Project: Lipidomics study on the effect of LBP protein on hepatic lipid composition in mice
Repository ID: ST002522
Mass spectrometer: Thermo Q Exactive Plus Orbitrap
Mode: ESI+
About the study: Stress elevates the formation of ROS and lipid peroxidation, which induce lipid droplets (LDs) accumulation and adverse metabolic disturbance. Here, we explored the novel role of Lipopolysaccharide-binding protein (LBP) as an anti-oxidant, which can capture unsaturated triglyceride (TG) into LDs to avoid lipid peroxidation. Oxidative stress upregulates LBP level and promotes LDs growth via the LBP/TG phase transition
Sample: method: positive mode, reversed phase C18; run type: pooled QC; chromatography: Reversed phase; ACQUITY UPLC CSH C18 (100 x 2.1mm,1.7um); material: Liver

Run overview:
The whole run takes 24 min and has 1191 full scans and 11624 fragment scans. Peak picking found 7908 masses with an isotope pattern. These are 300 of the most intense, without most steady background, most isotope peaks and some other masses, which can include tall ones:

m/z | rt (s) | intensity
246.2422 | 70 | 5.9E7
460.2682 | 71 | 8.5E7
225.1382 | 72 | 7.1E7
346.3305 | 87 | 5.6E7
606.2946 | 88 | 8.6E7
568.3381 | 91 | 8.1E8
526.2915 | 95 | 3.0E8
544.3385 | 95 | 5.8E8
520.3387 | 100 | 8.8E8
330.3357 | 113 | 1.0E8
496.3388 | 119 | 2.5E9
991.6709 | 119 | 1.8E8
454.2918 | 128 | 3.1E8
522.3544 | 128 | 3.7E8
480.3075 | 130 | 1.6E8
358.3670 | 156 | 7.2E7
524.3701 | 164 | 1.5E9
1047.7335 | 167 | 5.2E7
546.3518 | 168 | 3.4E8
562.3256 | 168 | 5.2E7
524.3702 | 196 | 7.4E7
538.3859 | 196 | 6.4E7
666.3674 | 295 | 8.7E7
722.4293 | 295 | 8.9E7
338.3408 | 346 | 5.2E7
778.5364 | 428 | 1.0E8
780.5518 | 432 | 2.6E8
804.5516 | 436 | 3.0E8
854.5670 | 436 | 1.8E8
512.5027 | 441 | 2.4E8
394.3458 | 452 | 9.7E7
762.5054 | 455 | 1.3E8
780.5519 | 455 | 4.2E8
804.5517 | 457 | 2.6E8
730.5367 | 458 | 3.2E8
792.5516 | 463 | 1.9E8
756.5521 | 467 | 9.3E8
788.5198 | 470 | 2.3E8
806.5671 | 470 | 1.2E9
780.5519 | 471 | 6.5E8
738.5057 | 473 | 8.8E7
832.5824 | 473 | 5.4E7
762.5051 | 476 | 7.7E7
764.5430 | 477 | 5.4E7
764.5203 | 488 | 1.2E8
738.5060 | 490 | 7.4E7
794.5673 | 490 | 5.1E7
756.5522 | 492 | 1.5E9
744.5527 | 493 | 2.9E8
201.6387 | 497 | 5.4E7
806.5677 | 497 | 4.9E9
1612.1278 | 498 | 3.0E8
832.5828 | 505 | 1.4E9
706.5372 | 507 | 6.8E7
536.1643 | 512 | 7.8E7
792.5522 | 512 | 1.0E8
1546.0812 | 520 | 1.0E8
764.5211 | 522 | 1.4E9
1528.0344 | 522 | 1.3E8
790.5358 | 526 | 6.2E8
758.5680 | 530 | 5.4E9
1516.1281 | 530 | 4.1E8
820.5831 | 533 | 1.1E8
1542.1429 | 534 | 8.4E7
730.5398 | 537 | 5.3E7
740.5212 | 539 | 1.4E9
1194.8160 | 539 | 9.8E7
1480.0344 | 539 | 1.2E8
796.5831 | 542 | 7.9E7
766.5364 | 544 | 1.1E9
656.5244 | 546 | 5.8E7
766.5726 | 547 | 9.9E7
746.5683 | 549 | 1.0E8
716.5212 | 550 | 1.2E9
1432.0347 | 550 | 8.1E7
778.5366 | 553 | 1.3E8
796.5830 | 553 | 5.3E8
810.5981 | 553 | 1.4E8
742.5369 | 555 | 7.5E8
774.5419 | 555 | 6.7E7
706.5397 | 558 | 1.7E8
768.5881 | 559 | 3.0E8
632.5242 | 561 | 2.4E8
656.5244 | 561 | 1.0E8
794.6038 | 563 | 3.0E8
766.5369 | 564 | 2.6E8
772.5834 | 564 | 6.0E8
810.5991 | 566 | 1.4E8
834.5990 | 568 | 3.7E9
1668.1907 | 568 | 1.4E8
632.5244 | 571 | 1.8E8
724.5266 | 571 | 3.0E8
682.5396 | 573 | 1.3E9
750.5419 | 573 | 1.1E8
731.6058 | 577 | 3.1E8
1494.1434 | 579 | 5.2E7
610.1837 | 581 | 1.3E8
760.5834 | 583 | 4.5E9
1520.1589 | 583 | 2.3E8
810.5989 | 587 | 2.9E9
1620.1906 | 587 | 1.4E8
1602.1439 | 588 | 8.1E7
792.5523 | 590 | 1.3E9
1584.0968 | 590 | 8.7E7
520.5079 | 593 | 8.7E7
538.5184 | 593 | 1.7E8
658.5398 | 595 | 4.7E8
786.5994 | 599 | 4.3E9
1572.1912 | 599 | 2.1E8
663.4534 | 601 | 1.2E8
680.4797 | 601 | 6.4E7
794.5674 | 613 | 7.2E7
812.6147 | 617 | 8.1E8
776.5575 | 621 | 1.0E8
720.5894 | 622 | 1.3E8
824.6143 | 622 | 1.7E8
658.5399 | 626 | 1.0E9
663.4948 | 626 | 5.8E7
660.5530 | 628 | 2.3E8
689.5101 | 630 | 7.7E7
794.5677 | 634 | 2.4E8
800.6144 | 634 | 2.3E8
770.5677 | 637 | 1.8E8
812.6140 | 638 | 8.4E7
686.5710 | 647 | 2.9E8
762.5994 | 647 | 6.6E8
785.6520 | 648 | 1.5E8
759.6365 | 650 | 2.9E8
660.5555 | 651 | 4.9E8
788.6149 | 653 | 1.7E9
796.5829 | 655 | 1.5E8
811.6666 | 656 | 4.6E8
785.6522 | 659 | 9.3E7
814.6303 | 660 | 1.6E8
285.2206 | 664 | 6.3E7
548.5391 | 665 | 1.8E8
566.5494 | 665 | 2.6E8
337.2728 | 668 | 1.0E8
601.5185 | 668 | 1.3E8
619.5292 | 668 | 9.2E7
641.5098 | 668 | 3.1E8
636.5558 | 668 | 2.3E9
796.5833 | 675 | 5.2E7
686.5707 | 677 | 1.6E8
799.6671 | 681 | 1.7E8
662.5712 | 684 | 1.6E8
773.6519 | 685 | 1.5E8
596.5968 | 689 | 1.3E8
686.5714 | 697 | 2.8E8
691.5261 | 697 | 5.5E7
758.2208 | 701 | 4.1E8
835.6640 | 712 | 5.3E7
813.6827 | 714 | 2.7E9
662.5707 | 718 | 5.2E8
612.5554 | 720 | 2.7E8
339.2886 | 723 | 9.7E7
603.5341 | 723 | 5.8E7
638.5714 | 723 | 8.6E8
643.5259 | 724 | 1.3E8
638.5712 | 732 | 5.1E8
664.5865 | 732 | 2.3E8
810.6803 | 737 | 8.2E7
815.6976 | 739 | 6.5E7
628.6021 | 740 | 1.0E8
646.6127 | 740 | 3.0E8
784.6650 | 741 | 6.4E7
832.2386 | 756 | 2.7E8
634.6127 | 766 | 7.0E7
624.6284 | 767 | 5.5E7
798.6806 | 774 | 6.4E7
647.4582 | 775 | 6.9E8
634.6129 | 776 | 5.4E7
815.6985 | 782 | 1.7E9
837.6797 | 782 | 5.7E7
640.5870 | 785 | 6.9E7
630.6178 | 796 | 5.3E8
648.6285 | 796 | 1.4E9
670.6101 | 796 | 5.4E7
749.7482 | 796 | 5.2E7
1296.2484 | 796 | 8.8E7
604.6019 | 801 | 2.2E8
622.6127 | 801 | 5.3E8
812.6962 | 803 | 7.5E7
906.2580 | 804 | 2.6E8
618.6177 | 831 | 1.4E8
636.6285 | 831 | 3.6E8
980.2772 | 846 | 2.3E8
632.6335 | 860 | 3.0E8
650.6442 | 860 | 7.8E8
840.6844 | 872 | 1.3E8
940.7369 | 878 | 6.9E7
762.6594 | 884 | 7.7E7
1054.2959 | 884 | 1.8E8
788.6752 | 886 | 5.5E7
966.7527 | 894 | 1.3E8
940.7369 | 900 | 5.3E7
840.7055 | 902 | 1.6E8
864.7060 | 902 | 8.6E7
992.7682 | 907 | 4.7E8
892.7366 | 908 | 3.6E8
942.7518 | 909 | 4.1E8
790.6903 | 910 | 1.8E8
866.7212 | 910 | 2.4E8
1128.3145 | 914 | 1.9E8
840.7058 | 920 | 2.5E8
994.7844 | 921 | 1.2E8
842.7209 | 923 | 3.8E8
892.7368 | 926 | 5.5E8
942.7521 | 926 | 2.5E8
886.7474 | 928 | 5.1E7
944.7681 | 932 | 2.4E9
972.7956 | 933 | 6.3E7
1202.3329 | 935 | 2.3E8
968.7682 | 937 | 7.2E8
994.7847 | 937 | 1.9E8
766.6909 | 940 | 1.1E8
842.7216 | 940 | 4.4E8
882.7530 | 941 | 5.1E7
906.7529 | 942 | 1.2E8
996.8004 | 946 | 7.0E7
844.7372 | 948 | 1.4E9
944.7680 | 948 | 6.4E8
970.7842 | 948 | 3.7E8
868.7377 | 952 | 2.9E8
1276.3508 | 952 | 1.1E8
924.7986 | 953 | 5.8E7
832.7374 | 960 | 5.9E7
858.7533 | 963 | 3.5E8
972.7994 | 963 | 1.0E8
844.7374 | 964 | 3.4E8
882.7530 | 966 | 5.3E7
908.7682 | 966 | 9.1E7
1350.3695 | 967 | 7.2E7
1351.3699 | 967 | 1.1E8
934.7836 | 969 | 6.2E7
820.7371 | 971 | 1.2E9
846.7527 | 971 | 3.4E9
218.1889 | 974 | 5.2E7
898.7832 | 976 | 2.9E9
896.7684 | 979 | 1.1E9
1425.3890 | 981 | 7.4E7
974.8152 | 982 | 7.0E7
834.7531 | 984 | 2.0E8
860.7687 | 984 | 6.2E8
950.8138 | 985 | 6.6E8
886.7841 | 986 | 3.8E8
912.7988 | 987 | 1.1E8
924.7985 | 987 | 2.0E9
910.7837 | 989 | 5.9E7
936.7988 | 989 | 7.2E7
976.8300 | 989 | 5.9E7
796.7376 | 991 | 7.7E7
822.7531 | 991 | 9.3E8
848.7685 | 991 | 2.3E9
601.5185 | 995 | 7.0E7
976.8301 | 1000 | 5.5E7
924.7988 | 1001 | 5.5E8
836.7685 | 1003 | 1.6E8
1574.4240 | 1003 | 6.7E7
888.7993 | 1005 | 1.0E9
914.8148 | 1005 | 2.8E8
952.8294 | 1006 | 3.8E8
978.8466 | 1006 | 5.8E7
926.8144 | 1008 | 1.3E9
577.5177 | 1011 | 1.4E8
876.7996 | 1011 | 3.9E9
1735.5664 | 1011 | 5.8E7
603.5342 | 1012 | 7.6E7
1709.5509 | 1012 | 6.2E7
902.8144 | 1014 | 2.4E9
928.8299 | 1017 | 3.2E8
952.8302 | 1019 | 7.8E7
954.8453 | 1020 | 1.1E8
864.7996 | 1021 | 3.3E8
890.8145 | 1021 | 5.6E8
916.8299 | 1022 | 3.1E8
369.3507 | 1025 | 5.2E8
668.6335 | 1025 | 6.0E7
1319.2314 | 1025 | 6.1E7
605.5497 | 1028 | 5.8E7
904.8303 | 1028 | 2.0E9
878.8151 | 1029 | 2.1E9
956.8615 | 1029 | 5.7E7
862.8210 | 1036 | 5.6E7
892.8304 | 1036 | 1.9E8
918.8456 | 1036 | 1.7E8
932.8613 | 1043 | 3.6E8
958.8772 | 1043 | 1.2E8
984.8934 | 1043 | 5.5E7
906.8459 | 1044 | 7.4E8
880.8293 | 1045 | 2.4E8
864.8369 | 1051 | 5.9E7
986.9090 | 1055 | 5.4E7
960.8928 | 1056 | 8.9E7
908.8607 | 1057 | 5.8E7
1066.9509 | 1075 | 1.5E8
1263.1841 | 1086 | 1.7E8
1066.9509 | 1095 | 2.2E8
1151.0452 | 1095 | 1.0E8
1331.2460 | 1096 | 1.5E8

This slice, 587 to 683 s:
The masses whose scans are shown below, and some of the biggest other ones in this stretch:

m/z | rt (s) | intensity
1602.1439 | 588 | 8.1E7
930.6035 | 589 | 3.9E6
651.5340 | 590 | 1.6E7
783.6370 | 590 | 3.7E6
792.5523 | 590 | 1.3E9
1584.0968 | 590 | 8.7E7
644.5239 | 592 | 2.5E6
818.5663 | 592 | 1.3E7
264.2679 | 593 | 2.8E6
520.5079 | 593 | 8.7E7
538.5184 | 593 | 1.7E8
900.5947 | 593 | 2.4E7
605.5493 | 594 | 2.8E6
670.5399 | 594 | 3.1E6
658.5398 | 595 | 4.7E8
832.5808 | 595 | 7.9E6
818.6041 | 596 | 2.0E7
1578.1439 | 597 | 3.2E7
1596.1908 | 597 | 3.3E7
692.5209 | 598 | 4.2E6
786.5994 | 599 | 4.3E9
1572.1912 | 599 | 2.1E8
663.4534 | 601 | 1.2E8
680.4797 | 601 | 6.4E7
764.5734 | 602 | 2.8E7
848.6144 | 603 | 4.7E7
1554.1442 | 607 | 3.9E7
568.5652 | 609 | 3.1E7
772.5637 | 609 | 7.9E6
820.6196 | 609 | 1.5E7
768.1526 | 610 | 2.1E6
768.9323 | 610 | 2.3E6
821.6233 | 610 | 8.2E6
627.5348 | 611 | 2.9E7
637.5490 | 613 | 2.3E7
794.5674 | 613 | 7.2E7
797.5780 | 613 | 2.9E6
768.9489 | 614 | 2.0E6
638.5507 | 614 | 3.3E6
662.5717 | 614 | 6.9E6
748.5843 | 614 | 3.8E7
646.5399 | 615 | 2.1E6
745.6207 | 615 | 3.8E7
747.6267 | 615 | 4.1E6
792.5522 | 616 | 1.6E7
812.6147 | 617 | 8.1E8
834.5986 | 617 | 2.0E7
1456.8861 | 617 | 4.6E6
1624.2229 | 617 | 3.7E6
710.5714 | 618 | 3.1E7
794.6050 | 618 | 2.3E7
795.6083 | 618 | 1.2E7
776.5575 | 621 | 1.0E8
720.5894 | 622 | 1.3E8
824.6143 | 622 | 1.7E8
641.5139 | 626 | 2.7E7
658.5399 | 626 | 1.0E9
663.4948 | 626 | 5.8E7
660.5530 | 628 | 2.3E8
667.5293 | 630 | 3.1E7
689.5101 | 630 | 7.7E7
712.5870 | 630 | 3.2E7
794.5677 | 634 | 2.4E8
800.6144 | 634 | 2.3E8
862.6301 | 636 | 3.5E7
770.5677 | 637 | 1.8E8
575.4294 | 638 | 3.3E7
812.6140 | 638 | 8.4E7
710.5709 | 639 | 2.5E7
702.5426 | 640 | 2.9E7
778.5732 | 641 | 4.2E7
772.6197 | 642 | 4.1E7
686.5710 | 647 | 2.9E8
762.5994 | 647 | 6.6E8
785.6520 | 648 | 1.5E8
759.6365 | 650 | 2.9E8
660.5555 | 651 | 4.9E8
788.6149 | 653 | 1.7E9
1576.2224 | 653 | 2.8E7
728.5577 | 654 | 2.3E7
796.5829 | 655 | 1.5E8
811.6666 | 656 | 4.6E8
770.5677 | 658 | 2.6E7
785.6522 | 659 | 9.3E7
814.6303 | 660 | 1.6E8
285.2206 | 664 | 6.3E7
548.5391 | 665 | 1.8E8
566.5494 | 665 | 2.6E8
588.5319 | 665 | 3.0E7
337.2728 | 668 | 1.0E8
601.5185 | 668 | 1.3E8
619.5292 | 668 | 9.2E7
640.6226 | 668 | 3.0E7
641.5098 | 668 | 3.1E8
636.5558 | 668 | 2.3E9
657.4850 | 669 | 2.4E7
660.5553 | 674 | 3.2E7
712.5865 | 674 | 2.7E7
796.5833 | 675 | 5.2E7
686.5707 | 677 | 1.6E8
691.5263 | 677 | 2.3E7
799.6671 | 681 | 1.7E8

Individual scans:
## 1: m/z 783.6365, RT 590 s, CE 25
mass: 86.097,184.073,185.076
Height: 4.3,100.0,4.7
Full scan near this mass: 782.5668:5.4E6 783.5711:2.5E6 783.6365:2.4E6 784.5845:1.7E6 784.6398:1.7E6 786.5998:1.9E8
C45H88N2O6P+; most likely C45H87N2O6P as [M+H]+. No structure assigned. Class: Sphingolipids.
Fragment ions:
86.097: C5H12N+
184.073: C5H15NO4P+

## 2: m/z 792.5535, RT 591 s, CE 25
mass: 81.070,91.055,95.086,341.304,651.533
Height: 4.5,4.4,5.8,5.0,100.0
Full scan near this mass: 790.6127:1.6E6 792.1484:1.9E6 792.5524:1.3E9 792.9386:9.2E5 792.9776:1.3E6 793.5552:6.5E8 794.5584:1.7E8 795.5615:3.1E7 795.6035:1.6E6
PE 40:6, C45H78NO8P, [M+H]+; phosphatidylethanolamine by its class-specific fragments.
Fragment ions:
81.070: C6H9+
91.055: C7H7+
95.086: C7H11+

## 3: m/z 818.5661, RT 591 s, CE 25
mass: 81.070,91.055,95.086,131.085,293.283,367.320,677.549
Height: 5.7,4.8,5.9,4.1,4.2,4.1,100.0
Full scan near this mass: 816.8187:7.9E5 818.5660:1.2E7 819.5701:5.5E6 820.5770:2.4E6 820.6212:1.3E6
Level 3: PE 42:7 | C47H80NO8P | [M+H]+.
Fragment ions:
81.070: C6H9+
91.055: C7H7+
95.086: C7H11+
131.085: C10H11+
367.320: C23H43O3+

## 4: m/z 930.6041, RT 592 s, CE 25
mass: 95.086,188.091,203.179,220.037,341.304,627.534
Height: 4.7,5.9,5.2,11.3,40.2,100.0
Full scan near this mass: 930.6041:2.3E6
C49H89NO13P+; most likely C49H88NO13P as [M+H]+. No structure assigned. Class: Glycerophospholipids.
Fragment ions:
95.086: C7H11+
188.091: C8H14NO4+
220.037: C7H11NO5P+
627.534: C41H71O4+
Chance of each structure for C49H88NO13P [M+H]+:
CCCCCC=CCC=CCC=CCC=CCCCC(=O)OC(COC(=O)CCCCCCCCCCCCCCCCC)COP(=O)(O)OCCNCC1(O)OCC(O)C(O)C1O (0.48)
none of these (0.52)

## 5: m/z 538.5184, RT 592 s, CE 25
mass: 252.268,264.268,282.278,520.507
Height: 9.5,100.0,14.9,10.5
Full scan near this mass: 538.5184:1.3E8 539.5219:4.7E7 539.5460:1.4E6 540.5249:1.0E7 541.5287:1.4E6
Lipid: Cer 18:1;O2/16:0 (C34H67NO3, [M+H]+). Double-bond positions are not determined.

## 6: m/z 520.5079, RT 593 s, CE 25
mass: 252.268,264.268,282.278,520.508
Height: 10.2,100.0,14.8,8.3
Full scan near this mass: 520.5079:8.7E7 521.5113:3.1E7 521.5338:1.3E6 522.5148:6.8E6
Appears at about the same time as scan 5, and together they fit one molecule, C34H67NO3, as [M+H]+ there and [M+H-H2O]+ here. ceramide; Cer 18:1;O2/16:0; C34H67NO3; [M+H-H2O]+. Double-bond positions are not determined.

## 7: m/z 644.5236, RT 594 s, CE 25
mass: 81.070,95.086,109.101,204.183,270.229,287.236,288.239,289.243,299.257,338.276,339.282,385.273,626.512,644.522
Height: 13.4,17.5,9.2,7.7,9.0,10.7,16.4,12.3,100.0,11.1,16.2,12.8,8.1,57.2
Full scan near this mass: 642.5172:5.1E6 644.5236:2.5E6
[M+NH4]+ of DG 15:0_22:6, C40H66O5 (rule-based lipid annotation). Double-bond positions are not determined.
Fragment ions:
81.070: C6H9+
95.086: C7H11+
109.101: C8H13+
299.257: C18H35O3+
385.273: C25H37O3+
644.522: C40H70NO5+ precursor

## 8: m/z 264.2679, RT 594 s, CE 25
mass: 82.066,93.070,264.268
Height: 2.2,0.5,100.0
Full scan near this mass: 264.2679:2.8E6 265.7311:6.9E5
Composition C18H34N+; not identified further. May be an in-source fragment.
Fragment ions:
82.066: C5H8N+
93.070: C7H9+
264.268: C18H34N+ precursor

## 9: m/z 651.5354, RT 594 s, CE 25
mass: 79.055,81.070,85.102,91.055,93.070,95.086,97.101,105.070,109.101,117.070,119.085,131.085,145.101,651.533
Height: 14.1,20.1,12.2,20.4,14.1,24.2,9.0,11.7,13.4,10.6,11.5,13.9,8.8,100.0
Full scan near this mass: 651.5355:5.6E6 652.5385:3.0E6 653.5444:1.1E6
C43H71O4+; most likely C43H72O5 as [M+H-H2O]+. No structure assigned. Class: Glycerolipids.
Fragment ions:
79.055: C6H7+
81.070: C6H9+
85.102: C6H13+
91.055: C7H7+
93.070: C7H9+
95.086: C7H11+
97.101: C7H13+
105.070: C8H9+
109.101: C8H13+
117.070: C9H9+
119.085: C9H11+
131.085: C10H11+
145.101: C11H13+
651.533: C43H71O4+ precursor

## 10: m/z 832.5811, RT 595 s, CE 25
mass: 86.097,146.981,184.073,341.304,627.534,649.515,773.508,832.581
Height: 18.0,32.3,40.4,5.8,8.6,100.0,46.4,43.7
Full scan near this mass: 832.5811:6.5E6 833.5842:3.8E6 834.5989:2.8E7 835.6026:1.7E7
C46H84NNaO8P+; most likely C46H84NO8P as [M+Na]+. No structure assigned. Class: Glycerophospholipids.
Fragment ions:
86.097: C5H12N+
146.981: C2H5NaO4P+
773.508: C43H75NaO8P+ loss of C3H9N
832.581: C46H84NNaO8P+ precursor

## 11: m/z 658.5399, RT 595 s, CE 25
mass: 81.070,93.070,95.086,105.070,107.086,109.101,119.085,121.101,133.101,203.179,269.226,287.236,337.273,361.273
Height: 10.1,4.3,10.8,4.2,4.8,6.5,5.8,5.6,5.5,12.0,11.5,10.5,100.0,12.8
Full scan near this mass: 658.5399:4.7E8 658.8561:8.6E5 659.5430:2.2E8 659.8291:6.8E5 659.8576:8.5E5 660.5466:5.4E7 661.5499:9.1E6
diacylglycerol; DG 18:2_20:4; C41H68O5; [M+NH4]+.
Fragment ions:
81.070: C6H9+
93.070: C7H9+
95.086: C7H11+
105.070: C8H9+
107.086: C8H11+
109.101: C8H13+
119.085: C9H11+
121.101: C9H13+
133.101: C10H13+
203.179: C15H23+

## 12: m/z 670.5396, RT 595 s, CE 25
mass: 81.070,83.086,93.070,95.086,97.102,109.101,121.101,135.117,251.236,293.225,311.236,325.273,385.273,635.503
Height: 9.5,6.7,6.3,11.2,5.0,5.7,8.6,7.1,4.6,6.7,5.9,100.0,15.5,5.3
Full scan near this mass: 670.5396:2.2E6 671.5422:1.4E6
Fragments are those of a diacylglycerol. Mass fits DG 17:1_22:6, C42H68O5, as [M+NH4]+. Chain lengths come from the fragments; sn-positions and double-bond positions are open.
Fragment ions:
81.070: C6H9+
83.086: C6H11+
93.070: C7H9+
95.086: C7H11+
97.102: C7H13+
109.101: C8H13+
121.101: C9H13+
135.117: C10H15+
325.273: C20H37O3+
385.273: C25H37O3+
635.503: C42H67O4+ loss of H2O + NH3

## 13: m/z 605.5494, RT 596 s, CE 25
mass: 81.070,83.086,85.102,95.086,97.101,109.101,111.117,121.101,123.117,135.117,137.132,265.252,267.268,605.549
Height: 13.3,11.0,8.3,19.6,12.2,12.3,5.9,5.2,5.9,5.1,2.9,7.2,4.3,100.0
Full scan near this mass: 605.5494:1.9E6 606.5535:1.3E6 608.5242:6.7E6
Composition C39H73O4+; not identified further. Class: Glycerolipids.
Fragment ions:
81.070: C6H9+
83.086: C6H11+
85.102: C6H13+
95.086: C7H11+
97.101: C7H13+
109.101: C8H13+
111.117: C8H15+
121.101: C9H13+
123.117: C9H15+
135.117: C10H15+
137.132: C10H17+
267.268: C18H35O+
605.549: C39H73O4+ precursor

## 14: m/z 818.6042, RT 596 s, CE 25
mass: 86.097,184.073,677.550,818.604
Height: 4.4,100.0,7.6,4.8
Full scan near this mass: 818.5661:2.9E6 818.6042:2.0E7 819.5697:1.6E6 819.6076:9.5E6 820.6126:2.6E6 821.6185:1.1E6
Lipid: PC O-40:7 (C48H84NO7P, [M+H]+).
Fragment ions:
86.097: C5H12N+
184.073: C5H15NO4P+
818.604: C48H85NO7P+ precursor

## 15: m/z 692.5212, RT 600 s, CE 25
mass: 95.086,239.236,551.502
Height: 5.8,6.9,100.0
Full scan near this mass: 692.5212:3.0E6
PE 32:0, C37H74NO8P, [M+H]+; phosphatidylethanolamine by its class-specific fragments. Only the total of carbons and double bonds is known.
Fragment ions:
95.086: C7H11+

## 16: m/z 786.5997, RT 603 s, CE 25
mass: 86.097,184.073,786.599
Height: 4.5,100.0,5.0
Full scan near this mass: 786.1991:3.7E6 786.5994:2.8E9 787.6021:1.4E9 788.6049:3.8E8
Composition C44H85NO8P+; not identified further. Class: Glycerophospholipids.
Fragment ions:
86.097: C5H12N+
184.073: C5H15NO4P+
786.599: C44H85NO8P+ precursor

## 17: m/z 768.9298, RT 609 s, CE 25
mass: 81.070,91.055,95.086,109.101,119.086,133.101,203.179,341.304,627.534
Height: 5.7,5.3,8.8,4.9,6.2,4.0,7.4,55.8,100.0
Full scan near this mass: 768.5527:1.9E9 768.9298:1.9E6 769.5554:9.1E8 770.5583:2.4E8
By mass alone: 119.086 C9H11+, 95.086 C7H11+, 91.055 C7H7+, 81.070 C6H9+. The spectrum may be mixed.

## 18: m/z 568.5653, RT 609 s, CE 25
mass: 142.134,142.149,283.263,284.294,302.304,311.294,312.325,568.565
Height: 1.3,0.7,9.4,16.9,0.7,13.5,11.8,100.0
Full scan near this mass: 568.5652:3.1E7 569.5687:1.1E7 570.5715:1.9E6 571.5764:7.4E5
Composition C36H74NO3+; not identified further.

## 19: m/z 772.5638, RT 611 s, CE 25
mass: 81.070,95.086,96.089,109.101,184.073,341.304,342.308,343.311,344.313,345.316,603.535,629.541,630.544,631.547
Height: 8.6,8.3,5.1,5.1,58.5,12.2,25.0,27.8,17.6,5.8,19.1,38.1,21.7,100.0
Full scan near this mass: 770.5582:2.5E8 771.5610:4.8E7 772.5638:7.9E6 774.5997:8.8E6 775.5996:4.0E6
Losses from the precursor: C2H8NO4P to 631.547. By mass alone: 109.101 C8H13+, 95.086 C7H11+, 81.070 C6H9+.

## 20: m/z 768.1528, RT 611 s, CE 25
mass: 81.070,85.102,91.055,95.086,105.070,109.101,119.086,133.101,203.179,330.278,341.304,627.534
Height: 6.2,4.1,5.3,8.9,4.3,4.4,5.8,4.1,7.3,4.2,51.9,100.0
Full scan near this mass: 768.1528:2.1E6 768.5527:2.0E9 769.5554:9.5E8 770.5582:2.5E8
By mass alone: 119.086 C9H11+, 95.086 C7H11+, 91.055 C7H7+, 81.070 C6H9+. The spectrum may be mixed.

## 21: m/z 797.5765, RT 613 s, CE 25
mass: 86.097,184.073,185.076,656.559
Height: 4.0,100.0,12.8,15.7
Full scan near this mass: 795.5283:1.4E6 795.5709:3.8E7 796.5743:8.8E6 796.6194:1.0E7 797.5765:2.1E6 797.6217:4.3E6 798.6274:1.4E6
Ion formula probably C44H82N2O8P+. The spectrum may be mixed.
Fragment ions:
86.097: C5H12N+
184.073: C5H15NO4P+

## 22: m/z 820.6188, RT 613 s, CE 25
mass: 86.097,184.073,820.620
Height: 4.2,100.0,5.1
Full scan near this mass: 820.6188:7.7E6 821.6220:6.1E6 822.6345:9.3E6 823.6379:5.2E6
C48H87NO7P+; most likely C48H86NO7P as [M+H]+. No structure assigned. Class: Glycerophospholipids.
Fragment ions:
86.097: C5H12N+
184.073: C5H15NO4P+
820.620: C48H87NO7P+ precursor

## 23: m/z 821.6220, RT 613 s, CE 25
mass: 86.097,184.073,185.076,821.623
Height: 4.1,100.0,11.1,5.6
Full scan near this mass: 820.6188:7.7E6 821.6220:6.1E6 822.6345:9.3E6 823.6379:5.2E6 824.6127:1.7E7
Likely the lipid PC O-40:6 (C48H86NO7P, [M+H]+). The selected precursor is its M+1 isotope peak.

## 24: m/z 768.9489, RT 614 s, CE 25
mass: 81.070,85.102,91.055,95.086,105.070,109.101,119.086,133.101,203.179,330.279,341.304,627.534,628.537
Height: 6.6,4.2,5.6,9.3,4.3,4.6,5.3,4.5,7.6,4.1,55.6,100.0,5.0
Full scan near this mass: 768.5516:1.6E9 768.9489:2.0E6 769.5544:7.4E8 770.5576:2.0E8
By mass alone: 119.086 C9H11+, 95.086 C7H11+, 91.055 C7H7+, 81.070 C6H9+. The spectrum may be mixed.

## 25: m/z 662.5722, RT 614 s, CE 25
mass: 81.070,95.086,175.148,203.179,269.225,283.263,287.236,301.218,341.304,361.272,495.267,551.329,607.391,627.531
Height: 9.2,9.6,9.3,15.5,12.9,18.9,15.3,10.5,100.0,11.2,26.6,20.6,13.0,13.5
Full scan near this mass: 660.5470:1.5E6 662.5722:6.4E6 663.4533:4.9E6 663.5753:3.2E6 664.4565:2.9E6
Ion formula probably C41H76NO5+. A better scan would help confirm this.

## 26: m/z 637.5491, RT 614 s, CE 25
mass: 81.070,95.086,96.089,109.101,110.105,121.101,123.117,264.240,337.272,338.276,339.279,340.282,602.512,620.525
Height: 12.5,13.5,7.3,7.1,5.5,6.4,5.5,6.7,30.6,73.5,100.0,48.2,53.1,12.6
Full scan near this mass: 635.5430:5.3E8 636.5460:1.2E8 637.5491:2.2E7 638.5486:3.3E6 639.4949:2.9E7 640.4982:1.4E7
Ion formula probably C38H73N2O5+. This ion alone may not settle the call.

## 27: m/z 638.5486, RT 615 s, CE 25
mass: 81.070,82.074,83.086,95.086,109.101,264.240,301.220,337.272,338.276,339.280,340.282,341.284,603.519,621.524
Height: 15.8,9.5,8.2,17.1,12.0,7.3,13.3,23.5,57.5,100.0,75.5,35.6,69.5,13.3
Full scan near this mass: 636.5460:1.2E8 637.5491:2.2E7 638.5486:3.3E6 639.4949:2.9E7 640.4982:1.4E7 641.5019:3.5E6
Losses from the precursor: NH3 to 621.524. By mass alone: 109.101 C8H13+, 95.086 C7H11+, 83.086 C6H11+, 81.070 C6H9+.

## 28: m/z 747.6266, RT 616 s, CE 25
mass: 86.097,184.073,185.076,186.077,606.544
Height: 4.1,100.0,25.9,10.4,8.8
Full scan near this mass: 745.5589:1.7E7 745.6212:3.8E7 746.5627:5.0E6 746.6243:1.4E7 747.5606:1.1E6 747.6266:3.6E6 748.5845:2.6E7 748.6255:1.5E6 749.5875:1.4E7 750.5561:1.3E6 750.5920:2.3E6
Likely the lipid SM 37:1;O2 (C42H85N2O6P, [M+H]+). The selected precursor is its M+2 isotope peak.

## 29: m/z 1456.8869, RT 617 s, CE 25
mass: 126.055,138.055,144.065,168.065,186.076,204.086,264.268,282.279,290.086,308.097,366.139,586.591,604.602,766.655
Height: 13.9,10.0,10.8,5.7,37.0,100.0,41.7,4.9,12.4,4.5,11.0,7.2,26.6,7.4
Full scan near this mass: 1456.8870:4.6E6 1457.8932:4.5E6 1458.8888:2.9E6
C71H130N3O27+; most likely C71H129N3O27 as [M+H]+. No structure assigned. Class: Sphingolipids.
Fragment ions:
126.055: C6H8NO2+
138.055: C7H8NO2+
144.065: C6H10NO3+
168.065: C8H10NO3+
186.076: C8H12NO4+
204.086: C8H14NO5+
264.268: C18H34N+
282.279: C18H36NO+
290.086: C11H16NO8+
308.097: C11H18NO9+
366.139: C14H24NO10+
Chance of each structure for C71H129N3O27 [M+H]+:
CCCCCCCCCCCCCC=CC(O)C(COC1OC(CO)C(OC2OC(CO)C(OC3OC(CO)C(O)C(O)C3NC(C)=O)C(OC3(C(=O)O)CC(O)C(NC(=O)CO)C(C(O)C(O)CO)O3)C2O)C(O)C1O)NC(=O)CCCCCCCCCCCCCCCCCCCCC (0.46)
none of these (0.54)

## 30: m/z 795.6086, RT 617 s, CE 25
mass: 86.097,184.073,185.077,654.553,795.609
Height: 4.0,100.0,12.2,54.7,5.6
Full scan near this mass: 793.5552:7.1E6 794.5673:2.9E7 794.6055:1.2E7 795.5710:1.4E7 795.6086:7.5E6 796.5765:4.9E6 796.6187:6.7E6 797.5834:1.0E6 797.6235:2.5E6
Likely the lipid PC O-38:5 (C46H84NO7P, [M+H]+). The selected precursor is its M+1 isotope peak. The spectrum may be mixed.

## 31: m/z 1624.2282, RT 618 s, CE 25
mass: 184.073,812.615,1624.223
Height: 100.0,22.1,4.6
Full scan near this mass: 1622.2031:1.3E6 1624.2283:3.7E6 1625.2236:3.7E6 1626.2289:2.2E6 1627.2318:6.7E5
Likely the lipid PC 38:3 (C46H86NO8P, [2M+H]+). This ion alone may not settle the call.
Fragment ions:
184.073: C5H15NO4P+
1624.223: C92H173N2O16P2+ precursor

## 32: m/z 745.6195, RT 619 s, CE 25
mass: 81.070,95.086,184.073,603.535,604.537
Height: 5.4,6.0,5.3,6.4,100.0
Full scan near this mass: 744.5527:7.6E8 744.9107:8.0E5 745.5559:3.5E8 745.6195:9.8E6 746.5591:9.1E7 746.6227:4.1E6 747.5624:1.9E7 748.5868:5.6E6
Ion formula probably C42H86N2O6P+. The spectrum may be mixed.
Fragment ions:
81.070: C6H9+
95.086: C7H11+
184.073: C5H15NO4P+

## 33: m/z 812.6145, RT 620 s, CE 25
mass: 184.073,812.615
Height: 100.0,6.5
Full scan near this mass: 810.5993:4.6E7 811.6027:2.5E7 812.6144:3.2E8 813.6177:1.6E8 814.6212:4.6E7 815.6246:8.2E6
Elutes with scan 31, and the two masses fit one molecule, C46H86NO8P, as [2M+H]+ there and [M+H]+ here. [M+H]+ of PC 38:3, C46H86NO8P.
Fragment ions:
184.073: C5H15NO4P+
812.615: C46H87NO8P+ precursor

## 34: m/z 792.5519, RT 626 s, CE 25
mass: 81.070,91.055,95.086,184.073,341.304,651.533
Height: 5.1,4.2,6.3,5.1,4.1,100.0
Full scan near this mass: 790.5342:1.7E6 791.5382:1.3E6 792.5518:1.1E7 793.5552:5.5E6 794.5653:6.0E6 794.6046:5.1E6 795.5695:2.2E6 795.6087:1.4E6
Composition C45H79NO8P+; not identified further.

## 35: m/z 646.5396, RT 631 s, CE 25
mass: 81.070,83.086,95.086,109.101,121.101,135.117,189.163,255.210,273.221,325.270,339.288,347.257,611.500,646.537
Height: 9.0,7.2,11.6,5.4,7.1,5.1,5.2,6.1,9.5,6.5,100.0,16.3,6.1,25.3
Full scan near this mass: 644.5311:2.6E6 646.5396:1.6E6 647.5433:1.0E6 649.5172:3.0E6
diacylglycerol; DG 18:1_19:4; C40H68O5; [M+NH4]+. Double-bond positions are not determined.
Fragment ions:
81.070: C6H9+
83.086: C6H11+
95.086: C7H11+
109.101: C8H13+
121.101: C9H13+
135.117: C10H15+
189.163: C14H21+
255.210: C19H27+
273.221: C19H29O+
646.537: C40H72NO5+ precursor

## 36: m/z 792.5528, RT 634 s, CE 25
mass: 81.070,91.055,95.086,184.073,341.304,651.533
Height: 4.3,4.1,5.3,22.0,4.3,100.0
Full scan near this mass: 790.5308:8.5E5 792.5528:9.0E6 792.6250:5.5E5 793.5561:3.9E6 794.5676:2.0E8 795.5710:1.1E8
Composition C45H79NO8P+; not identified further.

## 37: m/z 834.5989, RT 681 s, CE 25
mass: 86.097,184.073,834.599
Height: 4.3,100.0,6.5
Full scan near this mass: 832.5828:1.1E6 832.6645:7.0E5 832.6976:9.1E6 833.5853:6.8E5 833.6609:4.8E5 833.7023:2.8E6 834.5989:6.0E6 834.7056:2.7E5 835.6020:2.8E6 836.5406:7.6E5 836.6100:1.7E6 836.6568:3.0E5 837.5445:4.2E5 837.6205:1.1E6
Lipid: PC 40:6 (C48H84NO8P, [M+H]+).
Fragment ions:
86.097: C5H12N+
184.073: C5H15NO4P+
834.599: C48H85NO8P+ precursor

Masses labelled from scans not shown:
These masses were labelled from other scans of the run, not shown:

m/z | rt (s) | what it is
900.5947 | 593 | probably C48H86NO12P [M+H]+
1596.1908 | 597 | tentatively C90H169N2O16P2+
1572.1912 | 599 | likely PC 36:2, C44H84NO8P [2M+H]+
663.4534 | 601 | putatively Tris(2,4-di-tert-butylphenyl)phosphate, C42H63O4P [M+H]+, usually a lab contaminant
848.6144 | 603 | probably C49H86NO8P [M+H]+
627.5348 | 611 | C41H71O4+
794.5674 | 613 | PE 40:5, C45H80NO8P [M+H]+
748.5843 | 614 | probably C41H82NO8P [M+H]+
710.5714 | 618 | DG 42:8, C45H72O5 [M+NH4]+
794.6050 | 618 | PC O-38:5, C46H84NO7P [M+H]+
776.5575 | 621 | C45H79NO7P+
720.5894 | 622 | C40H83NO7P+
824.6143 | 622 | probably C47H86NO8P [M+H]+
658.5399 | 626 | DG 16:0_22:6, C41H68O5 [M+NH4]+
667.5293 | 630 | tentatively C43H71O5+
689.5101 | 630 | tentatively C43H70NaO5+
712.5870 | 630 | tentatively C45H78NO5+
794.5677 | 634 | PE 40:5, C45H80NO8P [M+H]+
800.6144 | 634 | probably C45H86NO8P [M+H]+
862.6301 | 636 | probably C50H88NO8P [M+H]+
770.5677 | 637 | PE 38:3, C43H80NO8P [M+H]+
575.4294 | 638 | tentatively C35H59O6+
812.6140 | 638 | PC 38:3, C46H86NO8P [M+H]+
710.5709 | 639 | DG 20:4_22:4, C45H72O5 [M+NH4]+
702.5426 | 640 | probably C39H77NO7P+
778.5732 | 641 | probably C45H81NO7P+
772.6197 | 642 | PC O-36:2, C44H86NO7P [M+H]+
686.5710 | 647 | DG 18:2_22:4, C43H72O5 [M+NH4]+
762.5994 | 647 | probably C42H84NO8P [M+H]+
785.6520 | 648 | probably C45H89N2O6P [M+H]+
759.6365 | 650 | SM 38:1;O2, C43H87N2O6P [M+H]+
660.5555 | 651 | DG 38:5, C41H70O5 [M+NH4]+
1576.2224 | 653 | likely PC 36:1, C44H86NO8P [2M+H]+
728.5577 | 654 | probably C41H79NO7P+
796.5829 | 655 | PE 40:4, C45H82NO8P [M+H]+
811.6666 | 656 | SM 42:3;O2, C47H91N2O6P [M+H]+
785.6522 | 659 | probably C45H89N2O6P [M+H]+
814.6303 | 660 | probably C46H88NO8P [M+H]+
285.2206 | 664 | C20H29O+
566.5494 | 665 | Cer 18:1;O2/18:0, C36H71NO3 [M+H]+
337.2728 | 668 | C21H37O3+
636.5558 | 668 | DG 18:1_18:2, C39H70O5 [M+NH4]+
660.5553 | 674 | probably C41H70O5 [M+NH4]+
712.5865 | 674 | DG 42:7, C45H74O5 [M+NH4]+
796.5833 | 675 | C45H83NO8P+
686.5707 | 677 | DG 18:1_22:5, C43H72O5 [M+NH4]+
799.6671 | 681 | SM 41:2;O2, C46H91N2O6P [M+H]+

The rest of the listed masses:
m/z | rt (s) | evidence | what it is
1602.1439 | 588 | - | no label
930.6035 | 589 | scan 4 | probably C49H88NO13P [M+H]+
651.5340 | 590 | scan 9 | probably C43H72O5 [M+H-H2O]+
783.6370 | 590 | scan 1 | probably C45H87N2O6P [M+H]+
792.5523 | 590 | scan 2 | PE 40:6, C45H78NO8P [M+H]+
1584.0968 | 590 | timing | probably [2M+H]+ of the molecule that gives 792.5523 (PE 40:6)
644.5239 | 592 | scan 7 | DG 15:0_22:6, C40H66O5 [M+NH4]+
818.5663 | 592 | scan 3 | PE 42:7, C47H80NO8P [M+H]+
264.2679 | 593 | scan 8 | C18H34N+
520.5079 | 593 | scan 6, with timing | probably [M+H-H2O]+ of the molecule that gives 538.5184 (Cer 18:1;O2/16:0)
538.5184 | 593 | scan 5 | Cer 18:1;O2/16:0, C34H67NO3 [M+H]+
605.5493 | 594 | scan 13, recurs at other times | C39H73O4+ (perhaps background, or a peak's tail)
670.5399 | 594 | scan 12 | DG 17:1_22:6, C42H68O5 [M+NH4]+
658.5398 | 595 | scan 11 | DG 18:2_20:4, C41H68O5 [M+NH4]+
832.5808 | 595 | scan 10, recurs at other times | probably C46H84NO8P [M+Na]+ (perhaps background, or a peak's tail)
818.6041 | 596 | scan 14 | PC O-40:7, C48H84NO7P [M+H]+
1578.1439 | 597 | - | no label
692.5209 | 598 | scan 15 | PE 32:0, C37H74NO8P [M+H]+
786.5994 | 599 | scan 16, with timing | probably [M+H]+ of the molecule that gives 1572.1912 (likely PC 36:2)
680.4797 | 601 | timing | probably [M+NH4]+ of the molecule that gives 663.4534 (putatively Tris(2,4-di-tert-butylphenyl)phosphate), usually a lab contaminant
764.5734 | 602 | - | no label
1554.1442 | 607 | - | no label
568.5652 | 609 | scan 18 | probably C36H74NO3+
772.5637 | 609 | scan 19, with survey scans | probably an isotope peak of 768.5525
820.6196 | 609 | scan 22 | probably C48H86NO7P [M+H]+
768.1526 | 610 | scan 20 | no label
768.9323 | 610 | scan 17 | no label
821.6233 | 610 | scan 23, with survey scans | probably an isotope peak of 820.6196
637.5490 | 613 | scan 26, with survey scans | probably an isotope peak of 634.5397, and not the ion that its scan alone suggests
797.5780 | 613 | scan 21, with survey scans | probably an isotope peak of 794.5674, and not the ion that its scan alone suggests
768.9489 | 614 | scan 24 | no label
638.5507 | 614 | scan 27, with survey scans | probably an isotope peak of 634.5397
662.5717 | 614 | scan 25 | tentatively C41H76NO5+
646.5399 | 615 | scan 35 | DG 18:1_19:4, C40H68O5 [M+NH4]+
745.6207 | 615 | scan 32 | tentatively C42H86N2O6P+ (the spectrum may be mixed)
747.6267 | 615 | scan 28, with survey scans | probably an isotope peak of 745.6207
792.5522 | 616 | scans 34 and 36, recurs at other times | probably C45H79NO8P+ (perhaps background, or a peak's tail)
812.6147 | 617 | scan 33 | PC 38:3, C46H86NO8P [M+H]+
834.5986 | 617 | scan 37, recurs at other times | PC 40:6, C48H84NO8P [M+H]+ (perhaps background, or a peak's tail)
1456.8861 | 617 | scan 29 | probably C71H129N3O27 [M+H]+
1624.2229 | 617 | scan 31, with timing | probably [2M+H]+ of the molecule that gives 812.6147 (PC 38:3)
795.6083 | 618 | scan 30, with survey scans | probably an isotope peak of 794.6050
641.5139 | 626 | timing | probably [M+H]+ of the molecule that gives 658.5399 (DG 16:0_22:6)
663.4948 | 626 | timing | probably [M+Na]+ of the molecule that gives 658.5399 (DG 16:0_22:6)
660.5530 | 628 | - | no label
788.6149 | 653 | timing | probably [M+H]+ of the molecule that gives 1576.2224 (likely PC 36:1)
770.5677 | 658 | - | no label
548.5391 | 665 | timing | probably [M+H-H2O]+ of the molecule that gives 566.5494 (Cer 18:1;O2/18:0)
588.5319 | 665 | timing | probably [M+Na]+ of the molecule that gives 566.5494 (Cer 18:1;O2/18:0)
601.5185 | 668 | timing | probably [M+H-H2O]+ of the molecule that gives 636.5558 (DG 18:1_18:2)
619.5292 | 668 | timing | probably [M+H]+ of the molecule that gives 636.5558 (DG 18:1_18:2)
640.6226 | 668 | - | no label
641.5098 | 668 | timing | probably [M+Na]+ of the molecule that gives 636.5558 (DG 18:1_18:2)
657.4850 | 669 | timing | probably [M+K]+ of the molecule that gives 636.5558 (DG 18:1_18:2)
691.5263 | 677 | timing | probably [M+Na]+ of the molecule that gives 686.5707 (DG 18:1_22:5)

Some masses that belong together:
- At 590 s, 2 masses probably come from one molecule, PE 40:6 (C45H78NO8P): 792.5523 [M+H]+ and 1584.0968 [2M+H]+.
- At 593 s, 2 masses probably come from one molecule, Cer 18:1;O2/16:0 (C34H67NO3): 538.5184 [M+H]+ and 520.5079 [M+H-H2O]+.
- At 599 s, 2 masses probably come from one molecule, likely PC 36:2 (C44H84NO8P): 1572.1912 [2M+H]+ and 786.5994 [M+H]+.
- At 601 s, 2 masses probably come from one molecule, putatively Tris(2,4-di-tert-butylphenyl)phosphate (C42H63O4P), usually a lab contaminant: 663.4534 [M+H]+ and 680.4797 [M+NH4]+.
- At 617 s, 2 masses probably come from one molecule, PC 38:3 (C46H86NO8P): 812.6147 [M+H]+ and 1624.2229 [2M+H]+.
- At 626 s, 3 masses probably come from one molecule, DG 16:0_22:6 (C41H68O5): 658.5399 [M+NH4]+, 641.5139 [M+H]+ and 663.4948 [M+Na]+.
- At 653 s, 2 masses probably come from one molecule, likely PC 36:1 (C44H86NO8P): 1576.2224 [2M+H]+ and 788.6149 [M+H]+.
- At 665 s, 3 masses probably come from one molecule, Cer 18:1;O2/18:0 (C36H71NO3): 566.5494 [M+H]+, 588.5319 [M+Na]+ and 548.5391 [M+H-H2O]+.
- At 668 s, 5 masses probably come from one molecule, DG 18:1_18:2 (C39H70O5): 636.5558 [M+NH4]+, 619.5292 [M+H]+, 641.5098 [M+Na]+, 657.4850 [M+K]+ and 601.5185 [M+H-H2O]+.
- At 677 s, 2 masses probably come from one molecule, DG 18:1_22:5 (C43H72O5): 686.5707 [M+NH4]+ and 691.5263 [M+Na]+.